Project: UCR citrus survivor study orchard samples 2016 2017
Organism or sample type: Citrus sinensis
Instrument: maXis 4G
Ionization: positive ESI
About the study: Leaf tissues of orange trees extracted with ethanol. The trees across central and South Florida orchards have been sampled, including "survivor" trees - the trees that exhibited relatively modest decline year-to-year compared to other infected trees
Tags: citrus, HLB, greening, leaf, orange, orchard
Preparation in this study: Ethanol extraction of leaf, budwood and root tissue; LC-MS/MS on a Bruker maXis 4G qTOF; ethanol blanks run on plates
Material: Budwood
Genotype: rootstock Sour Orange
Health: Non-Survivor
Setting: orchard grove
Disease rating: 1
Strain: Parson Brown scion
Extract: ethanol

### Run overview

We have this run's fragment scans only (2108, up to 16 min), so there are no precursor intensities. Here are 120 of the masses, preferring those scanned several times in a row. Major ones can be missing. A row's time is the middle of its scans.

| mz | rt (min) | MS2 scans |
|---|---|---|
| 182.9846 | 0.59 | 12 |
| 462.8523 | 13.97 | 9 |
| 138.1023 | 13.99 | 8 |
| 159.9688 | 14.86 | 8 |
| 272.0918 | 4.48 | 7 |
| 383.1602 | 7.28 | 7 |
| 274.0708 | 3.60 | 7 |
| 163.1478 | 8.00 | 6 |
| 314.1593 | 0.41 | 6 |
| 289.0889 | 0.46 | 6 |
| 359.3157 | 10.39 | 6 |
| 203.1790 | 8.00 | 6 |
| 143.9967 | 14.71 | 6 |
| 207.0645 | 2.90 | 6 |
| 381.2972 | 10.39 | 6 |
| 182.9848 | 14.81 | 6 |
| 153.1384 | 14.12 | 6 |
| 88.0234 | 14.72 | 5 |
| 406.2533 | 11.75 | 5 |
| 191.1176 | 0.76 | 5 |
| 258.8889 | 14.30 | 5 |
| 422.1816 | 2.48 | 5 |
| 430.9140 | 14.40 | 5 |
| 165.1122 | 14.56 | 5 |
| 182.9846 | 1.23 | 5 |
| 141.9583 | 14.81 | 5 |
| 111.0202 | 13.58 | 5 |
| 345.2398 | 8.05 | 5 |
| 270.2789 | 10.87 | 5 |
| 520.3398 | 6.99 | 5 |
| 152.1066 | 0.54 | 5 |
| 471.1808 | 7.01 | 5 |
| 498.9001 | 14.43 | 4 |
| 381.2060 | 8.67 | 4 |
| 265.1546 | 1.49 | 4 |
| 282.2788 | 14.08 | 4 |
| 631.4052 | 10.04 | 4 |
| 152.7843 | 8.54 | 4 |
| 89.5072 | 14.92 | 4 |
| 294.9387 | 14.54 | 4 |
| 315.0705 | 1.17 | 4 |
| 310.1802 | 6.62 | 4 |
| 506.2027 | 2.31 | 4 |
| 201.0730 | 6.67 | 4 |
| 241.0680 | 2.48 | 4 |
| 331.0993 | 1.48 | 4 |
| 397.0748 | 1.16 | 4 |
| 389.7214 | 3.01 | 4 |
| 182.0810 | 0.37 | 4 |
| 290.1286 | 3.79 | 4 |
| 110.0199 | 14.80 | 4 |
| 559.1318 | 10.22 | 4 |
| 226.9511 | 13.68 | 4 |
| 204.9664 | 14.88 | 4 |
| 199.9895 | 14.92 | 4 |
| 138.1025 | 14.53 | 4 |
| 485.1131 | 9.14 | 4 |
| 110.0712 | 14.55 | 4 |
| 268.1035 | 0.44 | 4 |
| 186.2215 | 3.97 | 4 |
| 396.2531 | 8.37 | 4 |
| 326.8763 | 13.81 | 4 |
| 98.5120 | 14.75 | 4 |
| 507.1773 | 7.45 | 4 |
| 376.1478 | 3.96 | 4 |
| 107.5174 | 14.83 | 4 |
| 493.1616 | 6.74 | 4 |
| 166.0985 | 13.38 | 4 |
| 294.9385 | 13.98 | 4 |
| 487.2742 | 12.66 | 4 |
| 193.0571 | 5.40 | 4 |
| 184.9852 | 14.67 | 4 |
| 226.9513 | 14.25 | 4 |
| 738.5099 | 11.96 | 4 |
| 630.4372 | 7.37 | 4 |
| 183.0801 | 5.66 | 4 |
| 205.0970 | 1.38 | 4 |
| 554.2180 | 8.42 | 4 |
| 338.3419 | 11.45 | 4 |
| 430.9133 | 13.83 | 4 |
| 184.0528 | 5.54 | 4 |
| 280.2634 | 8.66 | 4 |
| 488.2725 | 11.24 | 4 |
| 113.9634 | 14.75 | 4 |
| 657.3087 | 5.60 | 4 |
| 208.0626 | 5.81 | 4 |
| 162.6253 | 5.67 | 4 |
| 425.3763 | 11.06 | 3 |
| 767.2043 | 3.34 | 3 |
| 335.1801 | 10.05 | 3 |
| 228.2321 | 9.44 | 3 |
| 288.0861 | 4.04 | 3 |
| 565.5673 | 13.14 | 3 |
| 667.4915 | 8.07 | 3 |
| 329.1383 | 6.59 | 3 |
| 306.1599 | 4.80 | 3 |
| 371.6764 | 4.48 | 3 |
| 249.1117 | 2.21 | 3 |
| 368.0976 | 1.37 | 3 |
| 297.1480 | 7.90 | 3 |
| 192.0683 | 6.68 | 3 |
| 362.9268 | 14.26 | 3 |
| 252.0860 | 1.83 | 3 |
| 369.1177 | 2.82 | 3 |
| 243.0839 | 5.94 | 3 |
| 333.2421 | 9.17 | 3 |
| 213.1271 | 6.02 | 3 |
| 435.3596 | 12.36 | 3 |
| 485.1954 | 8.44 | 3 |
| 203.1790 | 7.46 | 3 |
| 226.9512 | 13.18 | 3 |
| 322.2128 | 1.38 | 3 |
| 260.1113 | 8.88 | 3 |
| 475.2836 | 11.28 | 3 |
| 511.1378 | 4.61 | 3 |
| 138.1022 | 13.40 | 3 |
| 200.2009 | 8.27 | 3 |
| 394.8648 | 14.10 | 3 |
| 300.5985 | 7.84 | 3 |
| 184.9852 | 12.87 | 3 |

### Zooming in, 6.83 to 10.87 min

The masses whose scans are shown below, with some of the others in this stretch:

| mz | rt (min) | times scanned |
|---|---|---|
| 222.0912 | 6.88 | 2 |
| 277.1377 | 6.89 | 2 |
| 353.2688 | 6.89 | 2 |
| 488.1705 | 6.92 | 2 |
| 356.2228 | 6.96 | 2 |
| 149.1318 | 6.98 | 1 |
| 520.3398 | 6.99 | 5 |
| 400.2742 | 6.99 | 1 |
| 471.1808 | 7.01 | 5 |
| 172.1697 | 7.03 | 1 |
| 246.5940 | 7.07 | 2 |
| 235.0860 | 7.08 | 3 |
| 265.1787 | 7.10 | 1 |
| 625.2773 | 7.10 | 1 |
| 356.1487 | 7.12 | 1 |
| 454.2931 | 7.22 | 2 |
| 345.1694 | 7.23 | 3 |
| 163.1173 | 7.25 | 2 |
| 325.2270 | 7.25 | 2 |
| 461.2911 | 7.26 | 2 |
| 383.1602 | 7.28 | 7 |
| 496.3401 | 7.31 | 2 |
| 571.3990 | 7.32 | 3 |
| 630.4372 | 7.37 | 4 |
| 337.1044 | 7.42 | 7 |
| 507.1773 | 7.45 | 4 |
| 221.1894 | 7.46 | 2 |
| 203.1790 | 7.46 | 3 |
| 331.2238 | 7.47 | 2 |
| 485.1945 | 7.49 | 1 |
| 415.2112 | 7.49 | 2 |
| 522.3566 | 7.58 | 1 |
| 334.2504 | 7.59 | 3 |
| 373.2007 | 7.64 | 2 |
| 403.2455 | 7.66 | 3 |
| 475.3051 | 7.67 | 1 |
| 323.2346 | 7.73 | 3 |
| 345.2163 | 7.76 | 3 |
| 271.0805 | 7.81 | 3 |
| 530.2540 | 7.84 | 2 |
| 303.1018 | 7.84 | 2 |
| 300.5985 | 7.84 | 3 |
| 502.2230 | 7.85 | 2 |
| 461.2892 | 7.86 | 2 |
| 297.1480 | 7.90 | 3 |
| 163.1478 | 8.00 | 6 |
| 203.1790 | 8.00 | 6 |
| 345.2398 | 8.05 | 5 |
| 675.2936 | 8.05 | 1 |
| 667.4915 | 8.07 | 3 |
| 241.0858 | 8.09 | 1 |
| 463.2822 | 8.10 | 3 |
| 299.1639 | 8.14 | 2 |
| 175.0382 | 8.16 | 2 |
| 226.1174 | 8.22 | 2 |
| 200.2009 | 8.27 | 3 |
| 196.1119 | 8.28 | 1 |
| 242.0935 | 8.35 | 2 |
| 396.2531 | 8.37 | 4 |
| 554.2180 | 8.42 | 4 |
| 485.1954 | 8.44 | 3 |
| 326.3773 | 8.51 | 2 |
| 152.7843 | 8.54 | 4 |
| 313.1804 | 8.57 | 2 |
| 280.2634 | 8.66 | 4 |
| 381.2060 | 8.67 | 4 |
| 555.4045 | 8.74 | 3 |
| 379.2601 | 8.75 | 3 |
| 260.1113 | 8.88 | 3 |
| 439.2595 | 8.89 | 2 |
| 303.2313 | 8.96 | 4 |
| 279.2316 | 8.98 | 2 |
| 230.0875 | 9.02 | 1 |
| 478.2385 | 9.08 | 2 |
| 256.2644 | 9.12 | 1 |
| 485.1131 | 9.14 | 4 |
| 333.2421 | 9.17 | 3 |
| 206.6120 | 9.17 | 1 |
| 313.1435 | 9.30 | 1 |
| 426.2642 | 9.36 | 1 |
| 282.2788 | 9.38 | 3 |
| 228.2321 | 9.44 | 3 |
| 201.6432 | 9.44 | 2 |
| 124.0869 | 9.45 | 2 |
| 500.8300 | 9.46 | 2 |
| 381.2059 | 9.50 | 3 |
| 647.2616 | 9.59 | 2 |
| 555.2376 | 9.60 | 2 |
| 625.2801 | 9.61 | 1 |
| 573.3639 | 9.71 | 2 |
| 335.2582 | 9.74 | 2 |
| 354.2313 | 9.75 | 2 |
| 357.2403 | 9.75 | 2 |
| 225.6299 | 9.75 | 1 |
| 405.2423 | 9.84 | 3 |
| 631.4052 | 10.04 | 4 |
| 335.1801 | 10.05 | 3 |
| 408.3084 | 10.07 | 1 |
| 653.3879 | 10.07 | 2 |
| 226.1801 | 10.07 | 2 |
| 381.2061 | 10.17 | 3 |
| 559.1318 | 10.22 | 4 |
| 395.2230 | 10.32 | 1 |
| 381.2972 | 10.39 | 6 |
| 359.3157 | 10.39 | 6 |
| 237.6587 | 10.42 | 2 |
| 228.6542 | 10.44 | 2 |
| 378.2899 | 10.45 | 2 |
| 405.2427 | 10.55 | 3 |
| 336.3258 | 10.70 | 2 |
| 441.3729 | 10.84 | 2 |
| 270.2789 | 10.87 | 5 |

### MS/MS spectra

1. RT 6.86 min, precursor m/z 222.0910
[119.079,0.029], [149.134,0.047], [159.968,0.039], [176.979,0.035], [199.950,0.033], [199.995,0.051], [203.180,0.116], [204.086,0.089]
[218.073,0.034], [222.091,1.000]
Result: Best ion formula, uncertain: C15H12NO+. This spectrum alone may not be enough to confirm it.

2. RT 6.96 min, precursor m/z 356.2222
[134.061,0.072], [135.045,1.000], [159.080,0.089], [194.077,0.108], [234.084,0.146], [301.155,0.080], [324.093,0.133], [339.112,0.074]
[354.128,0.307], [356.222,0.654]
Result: Best ion formula, uncertain: C22H30NO3+. A better scan would help confirm this. Estimated probability 0.76.
Peak assignments: 135.045 C8H7O2+ | 159.080 C11H11O+ (C11H19NO2 lost) | 356.222 C22H30NO3+ (precursor)

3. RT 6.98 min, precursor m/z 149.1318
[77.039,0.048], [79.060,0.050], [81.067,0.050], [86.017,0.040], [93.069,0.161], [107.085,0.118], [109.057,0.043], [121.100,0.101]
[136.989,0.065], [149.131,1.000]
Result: Composition C11H17+; not identified further. A better scan would help confirm this. Estimated probability 0.93.
Structure candidates for C11H18O [M+H-H2O]+, most likely first: 2-(4-methylcyclohex-3-en-1-yl)but-3-en-2-ol, C=CC(C)(O)C1CC=C(C)CC1, p=0.12 | 2,5,5-trimethyl-6-methylidenebicyclo[2.2.1]heptan-2-ol, C=C1C2CC(CC2(C)O)C1(C)C, p=0.06 | something else, p=0.82
Peak assignments: 77.039 C6H5+ (C5H12 lost) | 93.069 C7H9+ (C4H8 lost) | 107.085 C8H11+ (C3H6 lost) | 121.100 C9H13+ (C2H4 lost) | 149.131 C11H17+ (precursor)

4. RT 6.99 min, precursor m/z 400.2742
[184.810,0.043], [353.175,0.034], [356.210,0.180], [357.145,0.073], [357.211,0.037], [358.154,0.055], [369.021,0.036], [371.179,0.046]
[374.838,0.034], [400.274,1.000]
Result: Best ion formula, uncertain: C27H34N3+.

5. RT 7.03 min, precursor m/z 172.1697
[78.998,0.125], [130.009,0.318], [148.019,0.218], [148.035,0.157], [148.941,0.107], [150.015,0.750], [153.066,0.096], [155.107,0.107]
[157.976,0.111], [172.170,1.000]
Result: Best ion formula, uncertain: C10H22NO+. A better scan would help confirm this. Much of the strong signal is not assigned to this ion.

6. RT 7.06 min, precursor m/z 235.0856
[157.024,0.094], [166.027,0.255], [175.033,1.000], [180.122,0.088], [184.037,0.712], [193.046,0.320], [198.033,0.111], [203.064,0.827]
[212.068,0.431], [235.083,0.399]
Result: Not annotated.

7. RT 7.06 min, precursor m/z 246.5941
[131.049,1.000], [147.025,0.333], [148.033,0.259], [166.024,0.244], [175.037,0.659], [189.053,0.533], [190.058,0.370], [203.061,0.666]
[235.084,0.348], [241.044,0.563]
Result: Not annotated.

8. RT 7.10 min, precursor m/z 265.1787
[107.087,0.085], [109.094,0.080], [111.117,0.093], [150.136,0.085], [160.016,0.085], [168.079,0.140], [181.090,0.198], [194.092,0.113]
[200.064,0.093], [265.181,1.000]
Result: Best ion formula, uncertain: C16H25O3+. A better scan would help confirm this.

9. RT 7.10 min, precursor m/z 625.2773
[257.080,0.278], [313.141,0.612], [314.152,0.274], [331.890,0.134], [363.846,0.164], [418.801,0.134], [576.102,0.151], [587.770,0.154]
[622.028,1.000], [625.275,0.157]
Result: Best ion formula, uncertain: C38H41O8+. A better scan would help confirm this. Much of the strong signal is not assigned to this ion.

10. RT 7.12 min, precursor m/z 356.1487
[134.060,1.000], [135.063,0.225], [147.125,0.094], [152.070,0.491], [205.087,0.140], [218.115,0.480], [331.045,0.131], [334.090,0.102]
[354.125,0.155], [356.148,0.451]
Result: Ion C20H22NO5+, likely [M+H]+ of C20H21NO5; structure open. Estimated probability 0.78.
Peak assignments: 134.060 C8H8NO+ | 152.070 C8H10NO2+ | 356.148 C20H22NO5+ (precursor)

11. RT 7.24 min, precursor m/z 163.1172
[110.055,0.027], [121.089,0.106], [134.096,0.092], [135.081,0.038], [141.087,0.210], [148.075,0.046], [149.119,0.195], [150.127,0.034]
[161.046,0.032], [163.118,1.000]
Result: No confident match or formula.

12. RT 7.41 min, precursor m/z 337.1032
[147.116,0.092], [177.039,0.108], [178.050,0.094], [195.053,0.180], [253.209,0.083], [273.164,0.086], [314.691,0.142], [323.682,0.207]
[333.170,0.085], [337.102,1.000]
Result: Fragments with one fitting formula: 147.116 C11H15+.

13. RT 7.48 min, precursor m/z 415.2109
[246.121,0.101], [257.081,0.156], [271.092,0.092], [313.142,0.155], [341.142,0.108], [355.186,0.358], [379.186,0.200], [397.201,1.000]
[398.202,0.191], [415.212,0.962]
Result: Ion C24H31O6+, likely [M+H]+ of C24H30O6; structure open. Estimated probability 0.75.
Peak assignments: 257.081 C15H13O4+ (C9H18O2 lost) | 397.201 C24H29O5+ (H2O lost) | 415.212 C24H31O6+ (precursor)

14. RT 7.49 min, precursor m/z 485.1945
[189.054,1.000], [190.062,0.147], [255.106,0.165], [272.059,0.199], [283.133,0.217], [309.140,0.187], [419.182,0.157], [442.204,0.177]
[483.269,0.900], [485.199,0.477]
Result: Best ion formula, uncertain: C30H29O6+. A better scan would help confirm this.

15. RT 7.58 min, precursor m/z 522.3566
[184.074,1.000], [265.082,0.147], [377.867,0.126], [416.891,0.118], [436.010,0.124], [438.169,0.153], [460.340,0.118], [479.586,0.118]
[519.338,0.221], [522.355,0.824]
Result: Composition C26H53NO7P+; not identified further. A better scan would help confirm this.

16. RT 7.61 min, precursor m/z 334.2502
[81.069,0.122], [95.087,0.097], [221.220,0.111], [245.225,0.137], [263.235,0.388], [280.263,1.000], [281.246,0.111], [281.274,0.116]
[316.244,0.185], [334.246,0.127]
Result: Best ion formula, uncertain: C18H37ClNO2+. Estimated probability 0.58.
Peak assignments: 81.069 C6H9+ | 280.263 C18H34NO+

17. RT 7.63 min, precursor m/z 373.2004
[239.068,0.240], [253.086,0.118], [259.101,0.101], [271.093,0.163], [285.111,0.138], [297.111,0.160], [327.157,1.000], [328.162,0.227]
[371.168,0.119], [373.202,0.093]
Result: Ion C22H29O5+, likely [M+H]+ of C22H28O5; structure open.

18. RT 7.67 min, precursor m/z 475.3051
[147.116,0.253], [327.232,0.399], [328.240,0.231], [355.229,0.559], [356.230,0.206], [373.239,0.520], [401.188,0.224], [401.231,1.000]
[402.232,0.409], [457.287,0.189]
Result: Composition C28H43O6+; not identified further.

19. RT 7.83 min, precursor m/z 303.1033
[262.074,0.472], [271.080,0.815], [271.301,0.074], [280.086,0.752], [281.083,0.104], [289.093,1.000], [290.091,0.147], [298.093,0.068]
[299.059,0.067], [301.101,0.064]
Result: Reads as metal adduct ion. Estimated probability 0.60.

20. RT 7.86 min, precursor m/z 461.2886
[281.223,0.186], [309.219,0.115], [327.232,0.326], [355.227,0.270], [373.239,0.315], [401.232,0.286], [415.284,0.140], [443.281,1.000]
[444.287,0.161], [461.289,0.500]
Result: Best ion formula, uncertain: C27H41O6+.

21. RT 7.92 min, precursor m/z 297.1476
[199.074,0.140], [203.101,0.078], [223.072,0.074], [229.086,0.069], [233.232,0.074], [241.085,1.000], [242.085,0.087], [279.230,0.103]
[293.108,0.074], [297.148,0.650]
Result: Ion C19H21O3+, likely [M+H]+ of C19H20O3; structure open. A better scan would help confirm this. Estimated probability 0.77.
Peak assignments: 229.086 C14H13O3+ (C5H8 lost) | 241.085 C15H13O3+ (C4H8 lost) | 297.148 C19H21O3+ (precursor)

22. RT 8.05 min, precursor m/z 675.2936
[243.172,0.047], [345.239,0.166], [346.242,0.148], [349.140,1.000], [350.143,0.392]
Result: Best ion formula, uncertain: C40H44NaO8+. Estimated probability 0.64.
Peak assignments: 243.172 C15H24NaO+ | 345.239 C20H34NaO3+ | 349.140 C20H22NaO4+

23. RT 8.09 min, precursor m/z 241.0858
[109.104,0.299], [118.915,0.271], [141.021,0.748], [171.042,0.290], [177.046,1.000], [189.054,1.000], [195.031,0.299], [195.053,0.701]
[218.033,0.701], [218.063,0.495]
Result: Best ion formula, uncertain: C15H13O3+. Much of the strong signal is not assigned to this ion.

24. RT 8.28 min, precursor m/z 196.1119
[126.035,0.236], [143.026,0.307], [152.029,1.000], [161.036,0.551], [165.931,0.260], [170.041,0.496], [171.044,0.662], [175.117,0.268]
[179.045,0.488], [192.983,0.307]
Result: No annotation.

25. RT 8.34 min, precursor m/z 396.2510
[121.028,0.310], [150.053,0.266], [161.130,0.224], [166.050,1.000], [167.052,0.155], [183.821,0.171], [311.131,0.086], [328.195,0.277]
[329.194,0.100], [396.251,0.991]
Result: Best ion formula, uncertain: C23H35NNaO3+. Estimated probability 0.58.
Peak assignments: 121.028 C7H5O2+ | 150.053 C6H9NNaO2+ | 166.050 C8H8NO3+ | 396.251 C23H35NNaO3+ (precursor)

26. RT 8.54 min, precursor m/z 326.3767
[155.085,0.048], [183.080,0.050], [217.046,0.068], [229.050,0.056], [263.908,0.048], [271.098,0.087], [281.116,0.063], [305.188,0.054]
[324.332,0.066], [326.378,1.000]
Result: Best ion formula, uncertain: C22H48N+. A better scan would help confirm this.

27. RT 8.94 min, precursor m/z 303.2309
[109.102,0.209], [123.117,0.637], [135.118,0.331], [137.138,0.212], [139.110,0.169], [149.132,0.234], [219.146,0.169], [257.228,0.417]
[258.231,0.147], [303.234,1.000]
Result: Fragments with one fitting formula: 123.117 C9H15+, 109.102 C8H13+.

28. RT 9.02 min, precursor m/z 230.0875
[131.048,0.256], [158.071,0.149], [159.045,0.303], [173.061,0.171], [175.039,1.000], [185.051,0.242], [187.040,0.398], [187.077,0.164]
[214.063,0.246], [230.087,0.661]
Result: Unknown.

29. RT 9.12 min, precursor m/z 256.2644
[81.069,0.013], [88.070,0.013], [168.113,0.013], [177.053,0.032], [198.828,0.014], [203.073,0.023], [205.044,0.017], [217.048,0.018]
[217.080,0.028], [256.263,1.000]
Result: Best ion formula, uncertain: C16H34NO+. A better scan would help confirm this.

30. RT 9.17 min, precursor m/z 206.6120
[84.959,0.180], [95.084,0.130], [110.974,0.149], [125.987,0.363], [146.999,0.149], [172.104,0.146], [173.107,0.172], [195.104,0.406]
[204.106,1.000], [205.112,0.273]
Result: No annotation.

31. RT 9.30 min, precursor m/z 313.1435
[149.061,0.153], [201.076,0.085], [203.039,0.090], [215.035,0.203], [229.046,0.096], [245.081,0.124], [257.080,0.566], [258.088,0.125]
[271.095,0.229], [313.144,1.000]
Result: Ion C19H21O4+, likely [M+H]+ of C19H20O4; structure open.

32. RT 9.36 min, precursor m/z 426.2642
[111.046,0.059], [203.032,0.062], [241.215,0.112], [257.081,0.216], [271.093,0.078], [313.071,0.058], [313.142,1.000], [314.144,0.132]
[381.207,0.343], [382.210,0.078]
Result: Best ion formula, uncertain: C26H36NO4+. A better scan would help confirm this. Estimated probability 0.71.
Peak assignments: 241.215 C15H29O2+ (C11H7NO2 lost) | 257.081 C15H13O4+ (C11H23N lost) | 313.142 C19H21O4+ (C7H15N lost) | 381.207 C24H29O4+ (C2H7N lost)

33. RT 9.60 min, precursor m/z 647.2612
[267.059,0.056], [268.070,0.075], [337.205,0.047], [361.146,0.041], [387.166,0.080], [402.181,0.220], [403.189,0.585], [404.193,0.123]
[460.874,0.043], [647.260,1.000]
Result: Ion C38H40NaO8+, likely [M+Na]+ of C38H40O8; structure open. A better scan would help confirm this. Estimated probability 0.91.
Structure candidates for C38H40O8 [M+Na]+, most likely first: C=CC(C)(C)c1cc2c(OC3c4c(ccc5ccc(=O)oc45)OC(C)(C)C3O)c3c(c(C(C)(C)C=C)c2oc1=O)OC(C)(C)C=C3, p=0.27 | something else, p=0.73
Peak assignments: 268.070 C14H13NaO4+• | 403.189 C26H27O4+ | 647.260 C38H40NaO8+ (precursor)

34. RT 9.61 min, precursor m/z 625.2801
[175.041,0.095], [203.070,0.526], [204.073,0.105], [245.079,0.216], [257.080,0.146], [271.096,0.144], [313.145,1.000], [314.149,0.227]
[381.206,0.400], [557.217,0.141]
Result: Appears at about the same time as scan 33, and together they fit one molecule, C38H40O8, as [M+Na]+ there and [M+H]+ here. So this ion is probably C38H41O8+.

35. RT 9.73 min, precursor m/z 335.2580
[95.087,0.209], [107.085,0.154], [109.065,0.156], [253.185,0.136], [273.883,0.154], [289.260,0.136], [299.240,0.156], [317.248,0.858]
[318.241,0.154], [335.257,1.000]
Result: Composition C21H35O3+; not identified further.

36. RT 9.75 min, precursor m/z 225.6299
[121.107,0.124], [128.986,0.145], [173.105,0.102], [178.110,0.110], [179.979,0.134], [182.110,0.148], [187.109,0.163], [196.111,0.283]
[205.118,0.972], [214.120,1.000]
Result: No confident match or formula.

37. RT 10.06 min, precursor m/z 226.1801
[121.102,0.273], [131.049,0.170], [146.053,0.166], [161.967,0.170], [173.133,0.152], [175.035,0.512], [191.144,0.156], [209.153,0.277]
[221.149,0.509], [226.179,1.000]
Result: Best ion formula, uncertain: C13H24NO2+. Much of the strong signal is not assigned to this ion.

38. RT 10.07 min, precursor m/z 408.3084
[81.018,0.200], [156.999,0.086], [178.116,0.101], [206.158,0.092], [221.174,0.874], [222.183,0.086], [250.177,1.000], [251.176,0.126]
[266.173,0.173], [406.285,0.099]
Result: Best ion formula, uncertain: C22H43NNaO4+. Estimated probability 0.65.
Peak assignments: 221.174 C11H25O4+ (C11H18NNa lost) | 222.183 C12H25NNaO+ (C10H18O3 lost) | 250.177 C13H25NNaO2+ (C9H18O2 lost) | 266.173 C13H25NNaO3+ (C9H18O lost)

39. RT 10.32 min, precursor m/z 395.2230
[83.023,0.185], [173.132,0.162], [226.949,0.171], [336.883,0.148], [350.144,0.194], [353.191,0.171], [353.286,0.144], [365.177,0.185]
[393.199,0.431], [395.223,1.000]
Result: Fragments with one fitting formula: 173.132 C13H17+.

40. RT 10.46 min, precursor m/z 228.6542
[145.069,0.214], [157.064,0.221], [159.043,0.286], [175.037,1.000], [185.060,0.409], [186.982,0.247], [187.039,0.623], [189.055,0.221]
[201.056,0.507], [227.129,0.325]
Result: Unassigned.

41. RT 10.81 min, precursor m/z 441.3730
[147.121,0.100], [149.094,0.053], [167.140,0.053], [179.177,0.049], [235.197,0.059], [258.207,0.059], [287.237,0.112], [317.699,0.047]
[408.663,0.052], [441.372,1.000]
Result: Best ion formula, uncertain: C30H49O2+.

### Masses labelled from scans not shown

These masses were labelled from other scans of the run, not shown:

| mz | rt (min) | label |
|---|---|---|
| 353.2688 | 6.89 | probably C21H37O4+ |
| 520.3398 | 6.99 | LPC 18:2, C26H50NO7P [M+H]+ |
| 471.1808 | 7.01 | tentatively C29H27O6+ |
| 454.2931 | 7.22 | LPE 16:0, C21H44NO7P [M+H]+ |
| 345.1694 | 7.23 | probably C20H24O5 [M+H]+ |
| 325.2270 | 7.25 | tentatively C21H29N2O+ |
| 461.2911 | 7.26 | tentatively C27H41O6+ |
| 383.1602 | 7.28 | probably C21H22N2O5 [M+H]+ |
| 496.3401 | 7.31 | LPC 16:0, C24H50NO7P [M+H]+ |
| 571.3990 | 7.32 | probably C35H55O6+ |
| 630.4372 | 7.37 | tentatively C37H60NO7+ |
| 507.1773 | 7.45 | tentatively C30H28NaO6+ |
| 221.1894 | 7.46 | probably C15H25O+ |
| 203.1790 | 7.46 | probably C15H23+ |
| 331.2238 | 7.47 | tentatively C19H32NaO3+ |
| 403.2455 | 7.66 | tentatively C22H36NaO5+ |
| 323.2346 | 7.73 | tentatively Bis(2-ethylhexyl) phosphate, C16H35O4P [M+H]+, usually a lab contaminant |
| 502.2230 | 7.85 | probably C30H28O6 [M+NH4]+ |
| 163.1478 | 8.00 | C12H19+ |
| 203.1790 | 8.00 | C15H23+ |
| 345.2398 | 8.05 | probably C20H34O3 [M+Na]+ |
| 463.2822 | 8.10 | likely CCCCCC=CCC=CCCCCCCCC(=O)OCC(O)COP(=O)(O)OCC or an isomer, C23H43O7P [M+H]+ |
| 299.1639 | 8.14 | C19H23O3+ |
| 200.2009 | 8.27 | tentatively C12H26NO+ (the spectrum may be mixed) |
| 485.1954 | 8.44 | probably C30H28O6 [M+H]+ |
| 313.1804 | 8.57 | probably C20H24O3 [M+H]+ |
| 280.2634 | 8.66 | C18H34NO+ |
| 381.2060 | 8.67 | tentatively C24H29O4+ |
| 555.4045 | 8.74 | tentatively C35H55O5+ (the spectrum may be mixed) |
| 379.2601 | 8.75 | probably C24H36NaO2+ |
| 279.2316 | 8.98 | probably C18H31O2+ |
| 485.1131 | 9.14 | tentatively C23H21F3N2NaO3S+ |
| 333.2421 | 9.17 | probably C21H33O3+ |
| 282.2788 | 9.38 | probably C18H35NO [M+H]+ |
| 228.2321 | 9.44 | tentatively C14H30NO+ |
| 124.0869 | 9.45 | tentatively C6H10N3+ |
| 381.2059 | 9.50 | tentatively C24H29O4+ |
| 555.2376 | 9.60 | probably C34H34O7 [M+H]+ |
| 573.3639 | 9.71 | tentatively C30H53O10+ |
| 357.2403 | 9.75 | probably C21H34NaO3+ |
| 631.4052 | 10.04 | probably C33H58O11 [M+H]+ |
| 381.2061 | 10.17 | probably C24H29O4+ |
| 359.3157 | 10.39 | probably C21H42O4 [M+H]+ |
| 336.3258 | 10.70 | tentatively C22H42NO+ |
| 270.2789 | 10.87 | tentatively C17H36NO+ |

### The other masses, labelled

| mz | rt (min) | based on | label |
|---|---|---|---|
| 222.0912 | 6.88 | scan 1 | tentatively C15H12NO+ |
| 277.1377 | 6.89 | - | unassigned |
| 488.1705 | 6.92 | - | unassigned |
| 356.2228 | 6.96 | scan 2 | tentatively C22H30NO3+ |
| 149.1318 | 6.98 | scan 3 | probably C11H17+ |
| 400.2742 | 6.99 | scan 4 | tentatively C27H34N3+ |
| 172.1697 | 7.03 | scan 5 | tentatively C10H22NO+ (the spectrum may be mixed) |
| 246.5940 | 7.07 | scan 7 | unassigned |
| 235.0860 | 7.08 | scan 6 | unassigned |
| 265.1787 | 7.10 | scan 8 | tentatively C16H25O3+ |
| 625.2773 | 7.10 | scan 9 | tentatively C38H41O8+ (the spectrum may be mixed) |
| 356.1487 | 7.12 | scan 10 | probably C20H21NO5 [M+H]+ |
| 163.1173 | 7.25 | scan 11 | unassigned |
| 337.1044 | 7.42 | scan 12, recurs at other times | unassigned (perhaps background, or a peak's tail) |
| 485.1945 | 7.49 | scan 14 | tentatively C30H29O6+ |
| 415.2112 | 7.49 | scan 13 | probably C24H30O6 [M+H]+ |
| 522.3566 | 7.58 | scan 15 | probably C26H53NO7P+ |
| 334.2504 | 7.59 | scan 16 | tentatively C18H37ClNO2+ |
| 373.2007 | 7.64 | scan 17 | probably C22H28O5 [M+H]+ |
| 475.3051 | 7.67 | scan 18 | probably C28H43O6+ |
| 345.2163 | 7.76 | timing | probably [M+Na]+ of the molecule that gives 323.2346 (tentatively Bis(2-ethylhexyl) phosphate), usually a lab contaminant |
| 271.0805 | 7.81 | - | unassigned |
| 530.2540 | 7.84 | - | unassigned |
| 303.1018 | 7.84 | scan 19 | probably a metal adduct ion |
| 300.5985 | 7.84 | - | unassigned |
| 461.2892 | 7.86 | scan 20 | tentatively C27H41O6+ |
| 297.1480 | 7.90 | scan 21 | probably C19H20O3 [M+H]+ |
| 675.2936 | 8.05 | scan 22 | tentatively C40H44NaO8+ |
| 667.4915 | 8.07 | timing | probably [2M+Na]+ of the molecule that gives 345.2398 (C20H34O3) |
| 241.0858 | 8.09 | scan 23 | tentatively C15H13O3+ (the spectrum may be mixed) |
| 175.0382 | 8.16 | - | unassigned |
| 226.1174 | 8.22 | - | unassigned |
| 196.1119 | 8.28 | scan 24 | unassigned |
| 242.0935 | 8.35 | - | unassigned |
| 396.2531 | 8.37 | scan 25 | tentatively C23H35NNaO3+ |
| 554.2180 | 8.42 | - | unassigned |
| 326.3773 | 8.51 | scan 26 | tentatively C22H48N+ |
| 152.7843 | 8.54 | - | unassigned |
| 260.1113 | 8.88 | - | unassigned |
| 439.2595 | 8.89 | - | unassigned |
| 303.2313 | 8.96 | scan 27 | unassigned |
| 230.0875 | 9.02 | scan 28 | unassigned |
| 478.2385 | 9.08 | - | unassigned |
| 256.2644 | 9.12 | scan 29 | tentatively C16H34NO+ |
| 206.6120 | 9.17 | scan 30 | unassigned |
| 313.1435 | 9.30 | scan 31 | probably C19H20O4 [M+H]+ |
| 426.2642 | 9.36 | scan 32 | tentatively C26H36NO4+ |
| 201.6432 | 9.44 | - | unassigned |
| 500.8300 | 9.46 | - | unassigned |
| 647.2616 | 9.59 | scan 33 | probably C38H40O8 [M+Na]+ |
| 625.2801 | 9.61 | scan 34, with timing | probably [M+H]+ of the molecule that gives 647.2616 (C38H40O8) |
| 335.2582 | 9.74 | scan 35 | probably C21H35O3+ |
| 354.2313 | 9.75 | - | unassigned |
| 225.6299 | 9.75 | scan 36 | unassigned |
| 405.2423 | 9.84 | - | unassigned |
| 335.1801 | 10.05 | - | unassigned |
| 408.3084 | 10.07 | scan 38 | tentatively C22H43NNaO4+ |
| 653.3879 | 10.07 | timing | probably [M+Na]+ of the molecule that gives 631.4052 (C33H58O11) |
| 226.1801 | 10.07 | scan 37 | tentatively C13H24NO2+ (the spectrum may be mixed) |
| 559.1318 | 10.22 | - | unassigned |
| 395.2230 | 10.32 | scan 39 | unassigned |
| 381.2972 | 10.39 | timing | probably [M+Na]+ of the molecule that gives 359.3157 (C21H42O4) |
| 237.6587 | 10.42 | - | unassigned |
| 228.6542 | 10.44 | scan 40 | unassigned |
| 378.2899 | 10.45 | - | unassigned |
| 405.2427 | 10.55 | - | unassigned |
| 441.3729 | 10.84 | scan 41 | tentatively C30H49O2+ |

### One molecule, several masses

- At 7.73 min, 2 masses probably come from one molecule, tentatively Bis(2-ethylhexyl) phosphate (C16H35O4P), usually a lab contaminant: 323.2346 [M+H]+ and 345.2163 [M+Na]+.
- At 8.05 min, 2 masses probably come from one molecule, C20H34O3: 345.2398 [M+Na]+ and 667.4915 [2M+Na]+.
- At 9.59 min, 2 masses probably come from one molecule, C38H40O8: 647.2616 [M+Na]+ and 625.2801 [M+H]+.
- At 10.04 min, 2 masses probably come from one molecule, C33H58O11: 631.4052 [M+H]+ and 653.3879 [M+Na]+.
- At 10.39 min, 2 masses probably come from one molecule, C21H42O4: 359.3157 [M+H]+ and 381.2972 [M+Na]+.